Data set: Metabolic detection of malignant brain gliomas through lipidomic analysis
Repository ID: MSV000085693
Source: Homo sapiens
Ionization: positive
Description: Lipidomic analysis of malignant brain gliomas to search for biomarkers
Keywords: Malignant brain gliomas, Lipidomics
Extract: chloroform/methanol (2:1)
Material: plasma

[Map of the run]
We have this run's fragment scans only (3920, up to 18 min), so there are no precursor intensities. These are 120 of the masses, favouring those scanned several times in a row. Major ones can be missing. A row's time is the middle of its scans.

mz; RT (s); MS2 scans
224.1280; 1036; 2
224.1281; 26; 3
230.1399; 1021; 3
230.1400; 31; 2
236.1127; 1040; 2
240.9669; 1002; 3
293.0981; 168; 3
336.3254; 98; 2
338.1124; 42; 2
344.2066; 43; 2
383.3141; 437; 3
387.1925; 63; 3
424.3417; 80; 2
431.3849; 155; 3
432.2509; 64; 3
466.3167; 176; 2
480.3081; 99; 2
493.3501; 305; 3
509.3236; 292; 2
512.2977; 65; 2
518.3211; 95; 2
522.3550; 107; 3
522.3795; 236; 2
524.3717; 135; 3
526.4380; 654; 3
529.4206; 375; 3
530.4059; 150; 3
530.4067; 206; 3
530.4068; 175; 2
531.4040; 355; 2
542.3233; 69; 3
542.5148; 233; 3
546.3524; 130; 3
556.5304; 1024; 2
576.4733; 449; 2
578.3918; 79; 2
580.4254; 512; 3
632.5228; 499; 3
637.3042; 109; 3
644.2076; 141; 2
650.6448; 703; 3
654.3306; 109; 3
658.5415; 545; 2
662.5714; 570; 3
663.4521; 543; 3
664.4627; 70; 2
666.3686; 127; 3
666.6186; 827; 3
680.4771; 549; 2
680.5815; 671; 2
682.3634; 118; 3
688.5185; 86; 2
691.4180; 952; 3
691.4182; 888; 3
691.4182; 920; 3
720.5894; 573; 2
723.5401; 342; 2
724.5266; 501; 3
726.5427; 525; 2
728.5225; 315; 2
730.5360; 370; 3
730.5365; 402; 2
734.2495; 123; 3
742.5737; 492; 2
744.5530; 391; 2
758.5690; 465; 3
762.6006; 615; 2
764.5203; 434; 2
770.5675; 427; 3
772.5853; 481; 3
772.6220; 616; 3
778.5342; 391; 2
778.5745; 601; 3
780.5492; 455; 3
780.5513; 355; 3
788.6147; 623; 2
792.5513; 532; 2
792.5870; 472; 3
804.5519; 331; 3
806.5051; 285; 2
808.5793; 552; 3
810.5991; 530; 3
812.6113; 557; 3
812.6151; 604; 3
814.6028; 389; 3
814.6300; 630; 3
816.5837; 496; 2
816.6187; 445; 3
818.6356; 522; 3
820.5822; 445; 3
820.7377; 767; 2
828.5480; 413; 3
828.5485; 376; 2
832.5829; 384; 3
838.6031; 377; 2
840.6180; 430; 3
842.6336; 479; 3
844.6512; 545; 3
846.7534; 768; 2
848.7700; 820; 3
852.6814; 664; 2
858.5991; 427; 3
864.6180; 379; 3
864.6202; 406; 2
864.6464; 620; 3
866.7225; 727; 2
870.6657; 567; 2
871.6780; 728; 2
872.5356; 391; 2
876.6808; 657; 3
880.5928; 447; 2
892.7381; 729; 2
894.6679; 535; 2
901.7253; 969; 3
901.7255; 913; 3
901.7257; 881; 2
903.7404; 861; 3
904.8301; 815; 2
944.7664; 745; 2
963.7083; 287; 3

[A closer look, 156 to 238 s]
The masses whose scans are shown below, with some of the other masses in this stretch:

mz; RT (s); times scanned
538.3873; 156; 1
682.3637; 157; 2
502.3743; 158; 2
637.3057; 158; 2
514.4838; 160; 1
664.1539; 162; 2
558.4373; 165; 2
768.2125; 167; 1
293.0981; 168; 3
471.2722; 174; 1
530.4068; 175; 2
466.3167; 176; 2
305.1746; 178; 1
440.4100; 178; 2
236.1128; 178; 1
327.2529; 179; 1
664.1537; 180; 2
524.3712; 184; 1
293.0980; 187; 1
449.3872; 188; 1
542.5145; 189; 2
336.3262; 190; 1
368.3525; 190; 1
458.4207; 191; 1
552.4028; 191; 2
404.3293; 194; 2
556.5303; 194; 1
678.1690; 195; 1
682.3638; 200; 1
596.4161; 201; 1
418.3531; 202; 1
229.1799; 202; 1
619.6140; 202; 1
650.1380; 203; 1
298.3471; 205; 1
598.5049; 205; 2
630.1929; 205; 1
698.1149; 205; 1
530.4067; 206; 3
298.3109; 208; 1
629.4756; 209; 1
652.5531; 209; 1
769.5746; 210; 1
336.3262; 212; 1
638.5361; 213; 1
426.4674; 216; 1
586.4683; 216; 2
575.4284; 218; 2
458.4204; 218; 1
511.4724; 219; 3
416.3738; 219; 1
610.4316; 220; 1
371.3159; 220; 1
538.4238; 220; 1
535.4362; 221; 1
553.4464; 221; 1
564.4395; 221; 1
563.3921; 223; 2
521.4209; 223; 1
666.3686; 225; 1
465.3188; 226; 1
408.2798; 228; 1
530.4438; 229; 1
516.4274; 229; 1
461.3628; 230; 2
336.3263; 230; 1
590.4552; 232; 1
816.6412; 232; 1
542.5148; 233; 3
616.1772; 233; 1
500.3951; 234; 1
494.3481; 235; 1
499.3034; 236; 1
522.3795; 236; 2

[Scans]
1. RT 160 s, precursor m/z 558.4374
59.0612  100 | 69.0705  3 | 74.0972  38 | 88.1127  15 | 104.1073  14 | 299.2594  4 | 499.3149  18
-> Small ions: 104.1073 C5H14NO+, 88.1127 C5H14N+, 74.0972 C4H12N+, 59.0612 C2H7N2+.

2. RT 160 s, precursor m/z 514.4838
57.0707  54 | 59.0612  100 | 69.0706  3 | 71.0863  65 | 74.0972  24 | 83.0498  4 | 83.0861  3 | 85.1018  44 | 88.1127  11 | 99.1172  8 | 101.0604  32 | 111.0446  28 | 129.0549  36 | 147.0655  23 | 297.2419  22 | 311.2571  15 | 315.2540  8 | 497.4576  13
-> Ion formula C31H64NO4+; adduct and structure open. Estimated probability 1.00.
Peak formulas, by exact mass:
497.4576 C31H61O4+ (loss of NH3)
315.2540 C18H35O4+
147.0655 C6H11O4+
129.0549 C6H9O3+
111.0446 C6H7O2+
101.0604 C5H9O2+
99.1172 C7H15+
85.1018 C6H13+
71.0863 C5H11+
57.0707 C4H9+

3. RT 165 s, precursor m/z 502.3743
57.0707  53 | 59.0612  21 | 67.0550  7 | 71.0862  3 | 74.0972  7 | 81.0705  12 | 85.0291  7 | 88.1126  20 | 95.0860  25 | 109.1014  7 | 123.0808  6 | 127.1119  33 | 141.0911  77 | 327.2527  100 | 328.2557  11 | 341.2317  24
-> Tentative composition C27H52NO7+.
Peak formulas, by exact mass:
341.2317 C19H33O5+
327.2527 C19H35O4+
141.0911 C8H13O2+
127.1119 C8H15O+
123.0808 C8H11O+
109.1014 C8H13+
95.0860 C7H11+
85.0291 C4H5O2+
81.0705 C6H9+
67.0550 C5H7+
57.0707 C4H9+

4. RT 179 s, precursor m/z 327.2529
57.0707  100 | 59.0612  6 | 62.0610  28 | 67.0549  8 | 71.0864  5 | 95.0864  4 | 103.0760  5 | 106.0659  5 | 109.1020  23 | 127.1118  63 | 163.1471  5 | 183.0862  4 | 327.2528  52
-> Tentative composition C19H35O4+.
Peak formulas, by exact mass:
327.2528 C19H35O4+ precursor
127.1118 C8H15O+
109.1020 C8H13+
103.0760 C5H11O2+
95.0864 C7H11+
71.0864 C5H11+
67.0549 C5H7+
57.0707 C4H9+

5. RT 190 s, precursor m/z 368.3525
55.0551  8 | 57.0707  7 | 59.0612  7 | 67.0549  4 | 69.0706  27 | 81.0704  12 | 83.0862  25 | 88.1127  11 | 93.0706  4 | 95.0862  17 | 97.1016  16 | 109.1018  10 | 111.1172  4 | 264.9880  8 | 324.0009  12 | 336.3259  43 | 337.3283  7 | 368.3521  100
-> Likely formula C23H45NO2 ([M+H]+, ion C23H46NO2+). Estimated probability 0.92.
Peak formulas, by exact mass:
368.3521 C23H46NO2+ precursor
336.3259 C22H42NO+ (loss of CH4O)
111.1172 C8H15+
109.1018 C8H13+
97.1016 C7H13+
95.0862 C7H11+
93.0706 C7H9+
88.1127 C5H14N+
83.0862 C6H11+
81.0704 C6H9+
69.0706 C5H9+
67.0549 C5H7+
57.0707 C4H9+
55.0551 C4H7+

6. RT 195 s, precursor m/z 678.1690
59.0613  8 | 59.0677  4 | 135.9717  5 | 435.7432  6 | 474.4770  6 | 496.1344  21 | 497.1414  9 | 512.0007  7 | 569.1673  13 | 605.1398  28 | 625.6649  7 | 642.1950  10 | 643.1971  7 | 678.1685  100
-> Precursor loses HCl to 642.1950. Small ions: 59.0613 C2H7N2+.

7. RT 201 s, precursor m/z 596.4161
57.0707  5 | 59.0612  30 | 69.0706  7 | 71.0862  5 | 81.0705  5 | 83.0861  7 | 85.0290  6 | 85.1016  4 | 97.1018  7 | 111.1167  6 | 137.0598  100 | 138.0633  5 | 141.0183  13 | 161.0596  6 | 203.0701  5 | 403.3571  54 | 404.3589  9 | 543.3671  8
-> Likely formula C33H54O8 ([M+NH4]+, ion C33H58NO8+). Estimated probability 0.97.
Peak formulas, by exact mass:
543.3671 C33H51O6+ (loss of 2 H2O + NH3)
403.3571 C27H47O2+
203.0701 C12H11O3+
161.0596 C10H9O2+
141.0183 C6H5O4+
137.0598 C8H9O2+
111.1167 C8H15+
97.1018 C7H13+
85.1016 C6H13+
85.0290 C4H5O2+
83.0861 C6H11+
81.0705 C6H9+
71.0862 C5H11+
69.0706 C5H9+
57.0707 C4H9+

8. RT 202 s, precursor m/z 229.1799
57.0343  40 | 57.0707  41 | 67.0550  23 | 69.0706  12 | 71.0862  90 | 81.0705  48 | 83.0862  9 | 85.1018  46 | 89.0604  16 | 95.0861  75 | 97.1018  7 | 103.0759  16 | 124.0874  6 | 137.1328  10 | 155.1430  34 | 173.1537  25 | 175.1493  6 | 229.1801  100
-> Ion formula C13H25O3+; adduct and structure open. Estimated probability 1.00. Class: Glycerolipids.
Peak formulas, by exact mass:
229.1801 C13H25O3+ precursor
175.1493 C13H19+ (loss of 3 H2O)
173.1537 C10H21O2+ (loss of C3H4O)
155.1430 C10H19O+ (loss of C3H6O2)
137.1328 C10H17+ (loss of C3H8O3)
103.0759 C5H11O2+
97.1018 C7H13+
95.0861 C7H11+
85.1018 C6H13+
83.0862 C6H11+
81.0705 C6H9+
71.0862 C5H11+
69.0706 C5H9+
67.0550 C5H7+
57.0707 C4H9+
57.0343 C3H5O+

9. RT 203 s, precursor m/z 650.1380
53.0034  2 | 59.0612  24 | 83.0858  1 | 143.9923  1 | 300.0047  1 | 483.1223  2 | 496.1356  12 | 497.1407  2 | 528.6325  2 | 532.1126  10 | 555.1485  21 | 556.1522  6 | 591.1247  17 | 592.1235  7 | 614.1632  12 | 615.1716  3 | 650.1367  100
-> Precursor loses HCl to 614.1632. Small ions: 83.0858 C6H11+, 59.0612 C2H7N2+.

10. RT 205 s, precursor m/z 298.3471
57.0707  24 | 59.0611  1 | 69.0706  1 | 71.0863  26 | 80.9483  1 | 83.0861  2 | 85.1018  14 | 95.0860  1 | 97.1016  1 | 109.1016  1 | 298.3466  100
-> Ion formula C20H44N+; adduct and structure open. Estimated probability 1.00. Class: Organonitrogen compounds.
Peak formulas, by exact mass:
298.3466 C20H44N+ precursor
85.1018 C6H13+
83.0861 C6H11+
71.0863 C5H11+
69.0706 C5H9+
57.0707 C4H9+

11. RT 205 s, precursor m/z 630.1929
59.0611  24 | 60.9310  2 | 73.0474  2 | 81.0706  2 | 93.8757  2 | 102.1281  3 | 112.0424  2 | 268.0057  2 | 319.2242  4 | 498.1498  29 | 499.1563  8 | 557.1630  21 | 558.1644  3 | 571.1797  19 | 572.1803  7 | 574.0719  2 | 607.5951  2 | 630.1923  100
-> Small ions: 102.1281 C6H16N+, 81.0706 C6H9+, 59.0611 C2H7N2+.

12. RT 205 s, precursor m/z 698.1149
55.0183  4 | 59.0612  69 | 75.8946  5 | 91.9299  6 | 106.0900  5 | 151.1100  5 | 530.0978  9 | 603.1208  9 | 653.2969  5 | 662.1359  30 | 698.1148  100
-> Small ions: 59.0612 C2H7N2+, 55.0183 C3H3O+.

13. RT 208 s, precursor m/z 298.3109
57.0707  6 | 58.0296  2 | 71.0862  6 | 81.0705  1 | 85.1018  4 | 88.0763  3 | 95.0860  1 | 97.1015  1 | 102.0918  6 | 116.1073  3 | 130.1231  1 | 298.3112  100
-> Ion formula C19H40NO+; adduct and structure open. Estimated probability 1.00. Class: Fatty Acyls.
Peak formulas, by exact mass:
298.3112 C19H40NO+ precursor
130.1231 C7H16NO+
116.1073 C6H14NO+
102.0918 C5H12NO+
97.1015 C7H13+
95.0860 C7H11+
88.0763 C4H10NO+
85.1018 C6H13+
81.0705 C6H9+
71.0862 C5H11+
58.0296 C2H4NO+
57.0707 C4H9+

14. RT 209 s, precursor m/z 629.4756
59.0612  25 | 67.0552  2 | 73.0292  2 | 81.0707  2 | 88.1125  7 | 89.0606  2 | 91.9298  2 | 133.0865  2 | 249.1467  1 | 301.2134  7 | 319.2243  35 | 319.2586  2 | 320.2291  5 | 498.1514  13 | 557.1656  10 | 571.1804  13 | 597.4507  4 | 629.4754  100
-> Precursor loses CH4O to 597.4507. Small ions: 88.1125 C5H14N+, 81.0707 C6H9+, 59.0612 C2H7N2+.

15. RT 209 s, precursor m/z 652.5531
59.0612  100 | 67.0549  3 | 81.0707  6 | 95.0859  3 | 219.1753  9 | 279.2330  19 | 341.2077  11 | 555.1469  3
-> Small ions: 81.0707 C6H9+, 59.0612 C2H7N2+.

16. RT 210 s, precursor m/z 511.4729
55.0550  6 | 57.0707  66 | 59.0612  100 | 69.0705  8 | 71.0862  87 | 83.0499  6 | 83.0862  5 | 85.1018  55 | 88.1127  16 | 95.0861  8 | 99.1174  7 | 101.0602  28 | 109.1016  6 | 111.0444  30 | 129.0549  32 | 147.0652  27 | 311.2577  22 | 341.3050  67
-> Ion formula C32H63O4+; adduct and structure open. Estimated probability 0.98.
Peak formulas, by exact mass:
341.3050 C21H41O3+
311.2577 C19H35O3+
147.0652 C6H11O4+
129.0549 C6H9O3+
111.0444 C6H7O2+
109.1016 C8H13+
101.0602 C5H9O2+
99.1174 C7H15+
95.0861 C7H11+
85.1018 C6H13+
83.0862 C6H11+
83.0499 C5H7O+
71.0862 C5H11+
69.0705 C5H9+
57.0707 C4H9+
55.0550 C4H7+

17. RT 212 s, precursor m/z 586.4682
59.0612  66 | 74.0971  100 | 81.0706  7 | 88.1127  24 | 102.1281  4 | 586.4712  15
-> Small ions: 88.1127 C5H14N+, 81.0706 C6H9+, 74.0971 C4H12N+, 59.0612 C2H7N2+.

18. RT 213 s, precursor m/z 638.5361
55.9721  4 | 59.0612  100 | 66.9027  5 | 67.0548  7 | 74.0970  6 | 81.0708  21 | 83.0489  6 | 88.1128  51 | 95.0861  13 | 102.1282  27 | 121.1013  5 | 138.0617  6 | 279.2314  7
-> Small ions: 121.1013 C9H13+, 102.1282 C6H16N+, 95.0861 C7H11+, 88.1128 C5H14N+, 81.0708 C6H9+, 74.0970 C4H12N+, 67.0548 C5H7+, 59.0612 C2H7N2+.

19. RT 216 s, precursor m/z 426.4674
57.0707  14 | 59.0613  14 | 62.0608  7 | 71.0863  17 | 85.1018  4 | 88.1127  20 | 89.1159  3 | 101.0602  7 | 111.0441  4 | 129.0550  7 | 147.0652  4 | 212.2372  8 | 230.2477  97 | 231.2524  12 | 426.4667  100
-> Ion formula C28H60NO+; adduct and structure open. Estimated probability 0.94.
Peak formulas, by exact mass:
426.4667 C28H60NO+ precursor
230.2477 C14H32NO+
212.2372 C14H30N+
88.1127 C5H14N+
85.1018 C6H13+
71.0863 C5H11+
62.0608 C2H8NO+
57.0707 C4H9+

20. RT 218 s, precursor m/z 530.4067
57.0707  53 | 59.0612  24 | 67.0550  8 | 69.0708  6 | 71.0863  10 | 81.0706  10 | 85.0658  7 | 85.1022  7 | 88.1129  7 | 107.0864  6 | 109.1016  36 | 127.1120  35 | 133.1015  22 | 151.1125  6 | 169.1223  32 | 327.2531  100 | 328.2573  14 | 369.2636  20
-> Tentative composition C29H56NO7+.
Peak formulas, by exact mass:
369.2636 C21H37O5+
327.2531 C19H35O4+
169.1223 C10H17O2+
151.1125 C10H15O+
133.1015 C10H13+
127.1120 C8H15O+
109.1016 C8H13+
107.0864 C8H11+
85.1022 C6H13+
85.0658 C5H9O+
81.0706 C6H9+
71.0863 C5H11+
69.0708 C5H9+
67.0550 C5H7+
57.0707 C4H9+

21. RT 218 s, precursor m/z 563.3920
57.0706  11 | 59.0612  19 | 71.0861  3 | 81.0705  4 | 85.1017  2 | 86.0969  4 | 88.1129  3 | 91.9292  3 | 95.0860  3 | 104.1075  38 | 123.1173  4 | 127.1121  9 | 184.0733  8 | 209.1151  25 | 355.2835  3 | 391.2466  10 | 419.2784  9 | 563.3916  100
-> Tentative composition C31H56NaO7+. Estimated probability 0.90. Class: Glycerolipids. This ion alone may not settle the call.
Peak formulas, by exact mass:
563.3916 C31H56NaO7+ precursor
419.2784 C23H40NaO5+
391.2466 C21H36NaO5+
209.1151 C10H18NaO3+
127.1121 C8H15O+
123.1173 C9H15+
95.0860 C7H11+
85.1017 C6H13+
81.0705 C6H9+
71.0861 C5H11+
57.0706 C4H9+

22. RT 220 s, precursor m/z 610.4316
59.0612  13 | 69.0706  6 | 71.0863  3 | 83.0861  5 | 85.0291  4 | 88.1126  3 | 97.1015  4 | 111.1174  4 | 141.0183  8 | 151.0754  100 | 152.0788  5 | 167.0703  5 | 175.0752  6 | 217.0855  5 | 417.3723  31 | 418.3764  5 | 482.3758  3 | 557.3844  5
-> Likely formula C34H56O8 ([M+NH4]+, ion C34H60NO8+). Estimated probability 0.97. Class: Prenol lipids.
Peak formulas, by exact mass:
557.3844 C34H53O6+ (loss of 2 H2O + NH3)
417.3723 C28H49O2+
217.0855 C13H13O3+
175.0752 C11H11O2+
167.0703 C9H11O3+
151.0754 C9H11O2+
141.0183 C6H5O4+
97.1015 C7H13+
83.0861 C6H11+
69.0706 C5H9+
Ranked candidates for C34H56O8 [M+NH4]+:
18% Cc1c(OC2OC(C(=O)O)C(O)C(O)C2O)cc2c(c1C)OC(C)(CCCC(C)CCCC(C)CCCC(C)C)CC2 (in silico)
3% Cc1cc(OC2OC(C(=O)O)C(O)C(O)C2O)c(C)c2c1OC(C)(CCCC(C)CCCC(C)CCCC(C)C)CC2 (in silico)
79% other

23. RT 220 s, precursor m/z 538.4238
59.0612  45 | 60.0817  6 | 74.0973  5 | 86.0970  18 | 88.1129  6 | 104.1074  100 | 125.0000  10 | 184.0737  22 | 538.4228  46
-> Ion formula C28H61NO6P+; adduct and structure open. Estimated probability 1.00.
Peak formulas, by exact mass:
538.4228 C28H61NO6P+ precursor
184.0737 C5H15NO4P+
125.0000 C2H6O4P+
104.1074 C5H14NO+
88.1129 C5H14N+
86.0970 C5H12N+
74.0973 C4H12N+
60.0817 C3H10N+

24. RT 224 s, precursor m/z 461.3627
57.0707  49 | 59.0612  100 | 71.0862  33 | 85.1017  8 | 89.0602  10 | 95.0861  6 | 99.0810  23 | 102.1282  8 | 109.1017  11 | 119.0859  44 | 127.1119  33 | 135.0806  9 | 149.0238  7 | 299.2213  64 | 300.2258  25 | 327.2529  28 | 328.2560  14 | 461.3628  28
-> Small ions: 119.0859 C9H11+, 109.1017 C8H13+, 102.1282 C6H16N+, 95.0861 C7H11+, 89.0602 C4H9O2+, 85.1017 C6H13+, 71.0862 C5H11+, 59.0612 C2H7N2+, 57.0707 C4H9+.

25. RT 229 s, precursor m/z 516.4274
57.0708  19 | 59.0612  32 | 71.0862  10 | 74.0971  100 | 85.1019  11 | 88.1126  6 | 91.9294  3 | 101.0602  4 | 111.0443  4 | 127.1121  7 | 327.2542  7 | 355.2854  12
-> Tentative composition C29H58NO6+. A better scan would help confirm this. Estimated probability 0.87.
Peak formulas, by exact mass:
355.2854 C21H39O4+
327.2542 C19H35O4+
127.1121 C8H15O+
101.0602 C5H9O2+
85.1019 C6H13+
71.0862 C5H11+
57.0708 C4H9+

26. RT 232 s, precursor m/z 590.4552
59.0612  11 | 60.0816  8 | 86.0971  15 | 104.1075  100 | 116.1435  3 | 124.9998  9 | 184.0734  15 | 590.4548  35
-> Ion formula C32H65NO6P+; adduct and structure open. Estimated probability 0.98. Class: Glycerophospholipids.
Peak formulas, by exact mass:
590.4548 C32H65NO6P+ precursor
184.0734 C5H15NO4P+
124.9998 C2H6O4P+
104.1075 C5H14NO+
86.0971 C5H12N+
60.0816 C3H10N+

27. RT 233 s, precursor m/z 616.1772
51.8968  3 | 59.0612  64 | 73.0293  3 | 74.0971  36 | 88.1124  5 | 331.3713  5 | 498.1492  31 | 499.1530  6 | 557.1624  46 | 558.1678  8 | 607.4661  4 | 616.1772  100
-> Small ions: 88.1124 C5H14N+, 74.0971 C4H12N+, 59.0612 C2H7N2+.

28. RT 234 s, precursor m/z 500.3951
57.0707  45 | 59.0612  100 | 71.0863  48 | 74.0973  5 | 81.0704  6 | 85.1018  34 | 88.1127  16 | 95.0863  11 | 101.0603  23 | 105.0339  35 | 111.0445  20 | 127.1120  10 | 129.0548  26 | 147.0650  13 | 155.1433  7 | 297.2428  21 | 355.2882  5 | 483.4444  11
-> Small ions: 95.0863 C7H11+, 88.1127 C5H14N+, 85.1018 C6H13+, 81.0704 C6H9+, 74.0973 C4H12N+, 71.0863 C5H11+, 59.0612 C2H7N2+, 57.0707 C4H9+. Tentative formulas, best first: C29H50N5O2+, score 0.11.

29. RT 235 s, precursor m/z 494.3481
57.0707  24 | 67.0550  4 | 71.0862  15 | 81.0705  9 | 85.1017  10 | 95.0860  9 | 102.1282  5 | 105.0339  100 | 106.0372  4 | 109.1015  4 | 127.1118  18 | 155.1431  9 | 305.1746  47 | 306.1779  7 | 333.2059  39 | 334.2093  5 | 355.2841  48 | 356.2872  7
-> Likely formula C28H44O6 ([M+NH4]+, ion C28H48NO6+). Estimated probability 0.95. Class: Glycerolipids.
Peak formulas, by exact mass:
355.2841 C21H39O4+
333.2059 C20H29O4+
305.1746 C18H25O4+
155.1431 C10H19O+
127.1118 C8H15O+
109.1015 C8H13+
105.0339 C7H5O+
95.0860 C7H11+
85.1017 C6H13+
81.0705 C6H9+
71.0862 C5H11+
67.0550 C5H7+
57.0707 C4H9+
Ranked candidates for C28H44O6 [M+NH4]+:
18% (2-decanoyloxy-3-octanoyloxypropyl) benzoate, CCCCCCCCCC(=O)OC(COC(=O)CCCCCCC)COC(=O)c1ccccc1
6% CCCCCCCCCC(=O)OCC(COC(=O)c1ccccc1)OC(=O)CCCCCCC (in silico)
3% CCCCCCCCCC(=O)OCC(COC(=O)CCCCCCC)OC(=O)c1ccccc1 (in silico)
73% other

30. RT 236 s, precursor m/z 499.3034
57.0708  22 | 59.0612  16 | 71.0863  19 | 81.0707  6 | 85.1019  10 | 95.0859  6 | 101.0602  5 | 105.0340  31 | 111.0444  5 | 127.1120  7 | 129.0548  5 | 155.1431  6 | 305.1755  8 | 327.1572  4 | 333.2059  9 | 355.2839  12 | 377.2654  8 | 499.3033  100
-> Elutes with scan 29, and together they fit one molecule, C28H44O6, as [M+NH4]+ there and [M+Na]+ here. So this ion is probably C28H44NaO6+.
Peak formulas, by exact mass:
499.3033 C28H44NaO6+ precursor
377.2654 C21H38NaO4+
327.1572 C18H24NaO4+
155.1431 C10H19O+
129.0548 C6H9O3+
127.1120 C8H15O+
111.0444 C6H7O2+
105.0340 C7H5O+
101.0602 C5H9O2+
95.0859 C7H11+
85.1019 C6H13+
81.0707 C6H9+
71.0863 C5H11+
57.0708 C4H9+

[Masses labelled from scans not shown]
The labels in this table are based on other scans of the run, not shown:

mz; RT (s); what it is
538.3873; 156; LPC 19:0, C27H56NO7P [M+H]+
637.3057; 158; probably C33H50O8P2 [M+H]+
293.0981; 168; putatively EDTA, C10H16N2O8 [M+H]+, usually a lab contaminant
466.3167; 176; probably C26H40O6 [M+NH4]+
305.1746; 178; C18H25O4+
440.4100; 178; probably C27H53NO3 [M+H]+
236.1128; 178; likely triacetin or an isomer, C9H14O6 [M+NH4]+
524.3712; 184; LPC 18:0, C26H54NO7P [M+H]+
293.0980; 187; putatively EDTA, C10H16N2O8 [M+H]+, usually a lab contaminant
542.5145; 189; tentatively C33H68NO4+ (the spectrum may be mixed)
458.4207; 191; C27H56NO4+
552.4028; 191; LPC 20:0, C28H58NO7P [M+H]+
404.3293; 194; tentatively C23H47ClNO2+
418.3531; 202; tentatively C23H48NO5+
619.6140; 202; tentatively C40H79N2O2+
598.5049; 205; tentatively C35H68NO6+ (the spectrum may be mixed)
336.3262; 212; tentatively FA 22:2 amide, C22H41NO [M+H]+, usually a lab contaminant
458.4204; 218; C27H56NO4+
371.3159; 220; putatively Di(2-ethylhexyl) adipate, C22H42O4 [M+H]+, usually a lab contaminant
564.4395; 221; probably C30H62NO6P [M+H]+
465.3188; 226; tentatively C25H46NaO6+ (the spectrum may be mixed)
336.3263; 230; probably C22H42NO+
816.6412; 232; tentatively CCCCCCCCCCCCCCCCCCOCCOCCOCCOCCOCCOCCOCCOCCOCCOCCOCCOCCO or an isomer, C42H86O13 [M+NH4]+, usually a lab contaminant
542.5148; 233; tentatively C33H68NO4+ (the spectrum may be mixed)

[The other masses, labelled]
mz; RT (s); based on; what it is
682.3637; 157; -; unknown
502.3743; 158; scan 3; tentatively C27H52NO7+
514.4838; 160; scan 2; C31H64NO4+
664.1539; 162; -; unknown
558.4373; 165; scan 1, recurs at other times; unknown (perhaps background, or a peak's tail)
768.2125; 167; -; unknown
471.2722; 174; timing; probably [M+Na]+ of the molecule that gives 466.3167 (C26H40O6)
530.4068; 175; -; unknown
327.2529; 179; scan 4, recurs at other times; tentatively C19H35O4+ (perhaps background, or a peak's tail)
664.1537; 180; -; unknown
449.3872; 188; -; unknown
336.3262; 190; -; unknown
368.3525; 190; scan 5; probably C23H45NO2 [M+H]+
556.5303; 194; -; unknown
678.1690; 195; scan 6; unknown
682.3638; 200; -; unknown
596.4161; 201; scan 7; probably C33H54O8 [M+NH4]+
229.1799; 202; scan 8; C13H25O3+
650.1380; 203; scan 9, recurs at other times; unknown (perhaps background, or a peak's tail)
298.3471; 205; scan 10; C20H44N+
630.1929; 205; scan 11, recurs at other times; unknown (perhaps background, or a peak's tail)
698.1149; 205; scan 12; unknown
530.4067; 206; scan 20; tentatively C29H56NO7+
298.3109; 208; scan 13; C19H40NO+
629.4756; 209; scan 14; unknown
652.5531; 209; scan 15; unknown
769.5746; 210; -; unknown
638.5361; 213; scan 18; unknown
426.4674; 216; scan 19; C28H60NO+
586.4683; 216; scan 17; unknown
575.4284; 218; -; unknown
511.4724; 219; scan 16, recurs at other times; C32H63O4+ (perhaps background, or a peak's tail)
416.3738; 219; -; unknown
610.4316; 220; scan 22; probably C34H56O8 [M+NH4]+
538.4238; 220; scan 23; C28H61NO6P+
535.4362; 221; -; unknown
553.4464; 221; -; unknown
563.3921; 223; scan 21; tentatively C31H56NaO7+
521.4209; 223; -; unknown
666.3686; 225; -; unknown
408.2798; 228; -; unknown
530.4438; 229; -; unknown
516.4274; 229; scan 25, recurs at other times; tentatively C29H58NO6+ (perhaps background, or a peak's tail)
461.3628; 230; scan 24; unknown
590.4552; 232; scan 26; C32H65NO6P+
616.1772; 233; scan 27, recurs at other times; unknown (perhaps background, or a peak's tail)
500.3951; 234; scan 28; unknown
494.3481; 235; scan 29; probably C28H44O6 [M+NH4]+
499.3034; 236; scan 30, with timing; probably [M+Na]+ of the molecule that gives 494.3481 (C28H44O6)
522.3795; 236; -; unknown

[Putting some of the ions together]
- At 176 s, 2 masses probably come from one molecule, C26H40O6: 466.3167 [M+NH4]+ and 471.2722 [M+Na]+.
- At 235 s, 2 masses probably come from one molecule, C28H44O6: 494.3481 [M+NH4]+ and 499.3034 [M+Na]+.